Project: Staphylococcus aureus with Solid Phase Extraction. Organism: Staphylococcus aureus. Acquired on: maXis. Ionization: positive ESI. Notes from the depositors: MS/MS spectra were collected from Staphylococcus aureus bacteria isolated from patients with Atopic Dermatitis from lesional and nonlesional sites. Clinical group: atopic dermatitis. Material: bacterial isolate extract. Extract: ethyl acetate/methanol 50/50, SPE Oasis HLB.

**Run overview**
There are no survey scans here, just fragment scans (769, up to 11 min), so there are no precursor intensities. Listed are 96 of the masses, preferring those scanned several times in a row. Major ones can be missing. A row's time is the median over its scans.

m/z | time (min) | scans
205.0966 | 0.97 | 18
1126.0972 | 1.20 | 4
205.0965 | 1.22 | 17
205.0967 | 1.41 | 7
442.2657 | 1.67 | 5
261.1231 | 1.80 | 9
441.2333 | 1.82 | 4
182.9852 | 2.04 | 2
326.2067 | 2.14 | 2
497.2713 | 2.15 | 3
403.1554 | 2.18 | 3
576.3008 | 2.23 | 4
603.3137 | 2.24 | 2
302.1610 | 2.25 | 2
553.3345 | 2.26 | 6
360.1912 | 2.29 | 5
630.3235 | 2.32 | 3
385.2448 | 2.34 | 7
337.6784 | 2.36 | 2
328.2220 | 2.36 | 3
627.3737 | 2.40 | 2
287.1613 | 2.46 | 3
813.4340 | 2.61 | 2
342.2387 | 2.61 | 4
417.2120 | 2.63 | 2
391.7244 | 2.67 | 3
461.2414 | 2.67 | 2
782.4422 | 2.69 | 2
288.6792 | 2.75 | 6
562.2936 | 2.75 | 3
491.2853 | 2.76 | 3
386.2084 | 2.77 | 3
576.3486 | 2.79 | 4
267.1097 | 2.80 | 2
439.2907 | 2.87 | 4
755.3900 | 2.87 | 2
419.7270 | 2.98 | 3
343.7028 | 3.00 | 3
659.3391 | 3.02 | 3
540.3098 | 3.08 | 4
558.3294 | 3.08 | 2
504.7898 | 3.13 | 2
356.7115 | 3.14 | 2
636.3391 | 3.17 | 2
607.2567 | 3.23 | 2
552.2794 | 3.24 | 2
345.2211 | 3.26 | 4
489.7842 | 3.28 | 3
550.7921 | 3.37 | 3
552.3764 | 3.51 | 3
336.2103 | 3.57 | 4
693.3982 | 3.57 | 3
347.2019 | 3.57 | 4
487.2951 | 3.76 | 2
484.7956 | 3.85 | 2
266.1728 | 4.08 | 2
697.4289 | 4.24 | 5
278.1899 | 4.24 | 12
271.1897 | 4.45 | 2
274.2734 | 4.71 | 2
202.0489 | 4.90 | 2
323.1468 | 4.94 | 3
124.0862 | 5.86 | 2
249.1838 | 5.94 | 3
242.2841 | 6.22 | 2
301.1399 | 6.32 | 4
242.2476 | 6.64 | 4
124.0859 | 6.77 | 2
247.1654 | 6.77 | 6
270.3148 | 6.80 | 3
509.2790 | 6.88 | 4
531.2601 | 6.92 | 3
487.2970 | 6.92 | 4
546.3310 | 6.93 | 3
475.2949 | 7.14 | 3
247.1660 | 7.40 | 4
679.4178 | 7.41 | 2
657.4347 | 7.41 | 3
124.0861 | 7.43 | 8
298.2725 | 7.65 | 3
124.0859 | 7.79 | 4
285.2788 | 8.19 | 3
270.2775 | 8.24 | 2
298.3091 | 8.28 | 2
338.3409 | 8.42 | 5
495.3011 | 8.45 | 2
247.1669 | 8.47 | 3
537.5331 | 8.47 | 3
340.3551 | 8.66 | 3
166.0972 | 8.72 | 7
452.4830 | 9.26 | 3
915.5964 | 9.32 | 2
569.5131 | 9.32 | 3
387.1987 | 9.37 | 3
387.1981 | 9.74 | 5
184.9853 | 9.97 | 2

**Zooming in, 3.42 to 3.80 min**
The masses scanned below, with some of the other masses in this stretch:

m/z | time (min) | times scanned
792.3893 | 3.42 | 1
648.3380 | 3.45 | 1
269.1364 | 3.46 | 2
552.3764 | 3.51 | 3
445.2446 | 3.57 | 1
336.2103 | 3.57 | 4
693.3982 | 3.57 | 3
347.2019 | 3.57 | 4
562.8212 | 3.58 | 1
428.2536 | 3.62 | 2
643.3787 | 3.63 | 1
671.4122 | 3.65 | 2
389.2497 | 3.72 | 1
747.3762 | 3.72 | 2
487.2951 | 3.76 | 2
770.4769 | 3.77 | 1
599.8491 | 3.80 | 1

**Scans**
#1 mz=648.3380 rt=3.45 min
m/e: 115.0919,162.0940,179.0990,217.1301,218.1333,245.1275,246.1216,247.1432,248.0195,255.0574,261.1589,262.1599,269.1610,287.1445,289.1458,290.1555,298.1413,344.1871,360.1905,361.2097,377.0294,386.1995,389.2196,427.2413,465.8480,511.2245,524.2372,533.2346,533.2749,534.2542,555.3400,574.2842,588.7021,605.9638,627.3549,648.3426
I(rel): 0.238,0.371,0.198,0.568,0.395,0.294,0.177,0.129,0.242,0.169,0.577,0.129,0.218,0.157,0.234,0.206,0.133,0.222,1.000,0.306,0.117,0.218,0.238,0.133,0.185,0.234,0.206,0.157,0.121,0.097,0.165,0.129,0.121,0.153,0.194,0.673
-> Likely formula C35H45N5O7 ([M+H]+, ion C35H46N5O7+). A better scan would help confirm this.
Annotated peaks: m/z 245.1275 C14H17N2O2+; m/z 246.1216 C13H16N3O2+; m/z 247.1432 C14H19N2O2+; m/z 255.0574 C10H11N2O6+; m/z 261.1589 C15H21N2O2+; m/z 287.1445 C21H19O+; m/z 289.1458 C18H17N4+; m/z 533.2346 C29H33N4O6+ loss of C6H13NO; m/z 533.2749 C30H37N4O5+ loss of C5H9NO2; m/z 534.2542 C30H36N3O6+ loss of C5H10N2O; m/z 648.3426 precursor

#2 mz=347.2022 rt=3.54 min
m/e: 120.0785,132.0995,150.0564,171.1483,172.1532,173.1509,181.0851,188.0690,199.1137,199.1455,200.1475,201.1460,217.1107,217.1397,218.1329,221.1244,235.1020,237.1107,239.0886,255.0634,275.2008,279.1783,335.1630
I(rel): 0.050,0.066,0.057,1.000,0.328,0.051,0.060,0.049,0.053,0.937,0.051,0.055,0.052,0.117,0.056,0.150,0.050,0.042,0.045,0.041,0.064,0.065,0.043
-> Formula: undetermined. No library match.

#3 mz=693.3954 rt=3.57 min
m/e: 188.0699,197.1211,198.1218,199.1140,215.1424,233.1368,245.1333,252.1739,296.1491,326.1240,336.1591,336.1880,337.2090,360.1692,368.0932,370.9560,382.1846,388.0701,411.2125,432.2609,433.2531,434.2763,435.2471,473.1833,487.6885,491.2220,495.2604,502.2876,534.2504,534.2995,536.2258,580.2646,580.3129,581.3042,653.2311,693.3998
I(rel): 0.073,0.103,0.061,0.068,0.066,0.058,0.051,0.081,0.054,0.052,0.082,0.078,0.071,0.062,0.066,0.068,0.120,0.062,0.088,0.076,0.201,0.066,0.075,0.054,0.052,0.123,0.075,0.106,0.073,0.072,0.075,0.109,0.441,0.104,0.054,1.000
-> Likely formula C35H54N6O7 ([M+Na]+, ion C35H54N6NaO7+). This ion alone may not settle the call.
Annotated peaks: m/z 188.0699 C11H10NO2+; m/z 215.1424 C15H19O+; m/z 693.3998 precursor

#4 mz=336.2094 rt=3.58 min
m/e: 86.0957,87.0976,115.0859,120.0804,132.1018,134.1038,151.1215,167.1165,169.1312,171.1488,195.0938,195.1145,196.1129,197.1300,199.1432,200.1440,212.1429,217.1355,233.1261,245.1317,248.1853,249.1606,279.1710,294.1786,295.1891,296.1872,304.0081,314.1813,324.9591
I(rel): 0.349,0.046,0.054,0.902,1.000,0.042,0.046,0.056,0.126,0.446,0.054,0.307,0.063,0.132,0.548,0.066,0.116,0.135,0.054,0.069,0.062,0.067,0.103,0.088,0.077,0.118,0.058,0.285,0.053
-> Low-mass fragments fit 115.0859 C5H11N2O+, 86.0957 C5H12N+. Possible markers: 86.0957 (leucine or isoleucine immonium). Formula: undetermined. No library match.

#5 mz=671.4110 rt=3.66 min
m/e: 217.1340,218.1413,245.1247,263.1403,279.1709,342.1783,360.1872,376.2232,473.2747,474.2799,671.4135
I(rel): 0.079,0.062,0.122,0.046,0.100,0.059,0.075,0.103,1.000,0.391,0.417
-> Elutes with scan 3, and the two masses fit one molecule, C35H54N6O7, as [M+Na]+ there and [M+H]+ here. [M+H]+ of C35H54N6O7; a weak lead is CC(C)CC(NC(=O)C(Cc1ccccc1)NC(=O)C1CCCN1C(=O)C1CCCN1C(=O)C(NC(=O)C(N)C(C)C)C(C)C)C(=O)O or something close to it.
Annotated peaks: m/z 217.1340 C13H17N2O+; m/z 671.4135 precursor

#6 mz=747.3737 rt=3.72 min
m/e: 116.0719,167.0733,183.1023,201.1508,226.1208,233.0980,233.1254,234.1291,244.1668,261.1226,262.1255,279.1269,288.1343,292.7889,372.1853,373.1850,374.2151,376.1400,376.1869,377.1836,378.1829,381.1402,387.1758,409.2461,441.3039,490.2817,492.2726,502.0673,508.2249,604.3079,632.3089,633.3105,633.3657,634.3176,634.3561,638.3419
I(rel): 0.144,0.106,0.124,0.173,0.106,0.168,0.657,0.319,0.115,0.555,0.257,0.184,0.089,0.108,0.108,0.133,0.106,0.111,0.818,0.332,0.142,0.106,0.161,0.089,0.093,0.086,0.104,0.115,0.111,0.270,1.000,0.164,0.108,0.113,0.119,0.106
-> Likely formula C39H50N6O9 ([M+H]+, ion C39H51N6O9+). A better scan would help confirm this.
Annotated peaks: m/z 116.0719 C5H10NO2+; m/z 183.1023 C10H15O3+; m/z 226.1208 C15H16NO+; m/z 233.0980 C6H13N6O4+; m/z 261.1226 C14H17N2O3+; m/z 279.1269 C9H19N4O6+; m/z 372.1853 C15H26N5O6+; m/z 632.3089 C34H42N5O7+ loss of C5H9NO2; m/z 633.3657 C36H49N4O6+ loss of C3H2N2O3; m/z 634.3176 C34H44N5O7+ loss of C5H7NO2; m/z 634.3561 C35H48N5O6+ loss of C4H3NO3; m/z 638.3419 C35H48N3O8+ loss of C4H3N3O

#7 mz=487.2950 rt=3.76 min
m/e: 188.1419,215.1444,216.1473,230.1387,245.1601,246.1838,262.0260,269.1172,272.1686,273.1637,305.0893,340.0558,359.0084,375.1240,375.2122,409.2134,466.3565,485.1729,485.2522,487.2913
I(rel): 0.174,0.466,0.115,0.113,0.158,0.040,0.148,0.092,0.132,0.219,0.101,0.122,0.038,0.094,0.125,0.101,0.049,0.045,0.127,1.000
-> Tentative composition C26H39N4O5+. A better scan would help confirm this.
Annotated peaks: m/z 188.1419 C13H18N+; m/z 215.1444 C15H19O+; m/z 230.1387 C11H20NO4+; m/z 245.1601 C10H21N4O3+; m/z 246.1838 C16H24NO+; m/z 269.1172 C17H17O3+; m/z 305.0893 C13H13N4O5+ loss of C13H26; m/z 409.2134 C24H29N2O4+; m/z 487.2913 precursor

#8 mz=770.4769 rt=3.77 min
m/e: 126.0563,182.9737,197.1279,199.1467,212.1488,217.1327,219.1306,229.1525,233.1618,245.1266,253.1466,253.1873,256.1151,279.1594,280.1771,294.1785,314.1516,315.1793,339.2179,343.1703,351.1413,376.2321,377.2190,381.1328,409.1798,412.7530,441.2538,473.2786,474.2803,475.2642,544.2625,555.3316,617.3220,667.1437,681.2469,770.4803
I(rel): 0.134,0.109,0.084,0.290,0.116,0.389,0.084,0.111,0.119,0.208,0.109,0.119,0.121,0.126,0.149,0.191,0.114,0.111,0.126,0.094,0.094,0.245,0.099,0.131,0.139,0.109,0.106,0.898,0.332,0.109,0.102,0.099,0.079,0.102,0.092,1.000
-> Likely formula C40H63N7O8 ([M+H]+, ion C40H64N7O8+). Class: Polypeptides. A better scan would help confirm this.
Chance of each structure for C40H63N7O8 [M+H]+: CC(C)CC(NC(=O)C(Cc1ccccc1)NC(=O)C1CCCN1C(=O)C1CCCN1C(=O)C(NC(=O)C(NC(=O)C(N)C(C)C)C(C)C)C(C)C)C(=O)O (in silico), p=13%; other, p=87%
Annotated peaks: m/z 126.0563 C6H8NO2+; m/z 197.1279 C10H17N2O2+; m/z 199.1467 C15H19+; m/z 212.1488 C9H18N5O+; m/z 217.1327 C13H17N2O+; m/z 229.1525 C11H21N2O3+; m/z 245.1266 C14H17N2O2+; m/z 253.1466 C15H17N4+; m/z 544.2625 C28H38N3O8+; m/z 617.3220 C30H45N6O8+ loss of C10H19N; m/z 770.4803 precursor

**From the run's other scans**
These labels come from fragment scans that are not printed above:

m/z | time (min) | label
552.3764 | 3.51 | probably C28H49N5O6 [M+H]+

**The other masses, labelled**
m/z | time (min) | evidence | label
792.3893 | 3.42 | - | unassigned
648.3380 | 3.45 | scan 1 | probably C35H45N5O7 [M+H]+
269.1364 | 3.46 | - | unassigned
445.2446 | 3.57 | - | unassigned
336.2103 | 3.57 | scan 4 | unassigned
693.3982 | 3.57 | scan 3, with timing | probably [M+Na]+ of the molecule that gives 671.4122 (C35H54N6O7)
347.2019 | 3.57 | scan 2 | unassigned
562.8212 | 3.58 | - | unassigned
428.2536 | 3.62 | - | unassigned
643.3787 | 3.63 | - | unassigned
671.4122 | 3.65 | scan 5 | tentatively CC(C)CC(NC(=O)C(Cc1ccccc1)NC(=O)C1CCCN1C(=O)C1CCCN1C(=O)C(NC(=O)C(N)C(C)C)C(C)C)C(=O)O or an isomer, C35H54N6O7 [M+H]+
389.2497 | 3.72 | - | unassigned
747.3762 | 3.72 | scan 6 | probably C39H50N6O9 [M+H]+
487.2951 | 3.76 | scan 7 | tentatively C26H39N4O5+
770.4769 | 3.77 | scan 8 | probably C40H63N7O8 [M+H]+
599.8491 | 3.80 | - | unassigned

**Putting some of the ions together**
- At 3.65 min, 2 masses probably come from one molecule, tentatively CC(C)CC(NC(=O)C(Cc1ccccc1)NC(=O)C1CCCN1C(=O)C1CCCN1C(=O)C(NC(=O)C(N)C(C)C)C(C)C)C(=O)O or an isomer (C35H54N6O7): 671.4122 [M+H]+ and 693.3982 [M+Na]+.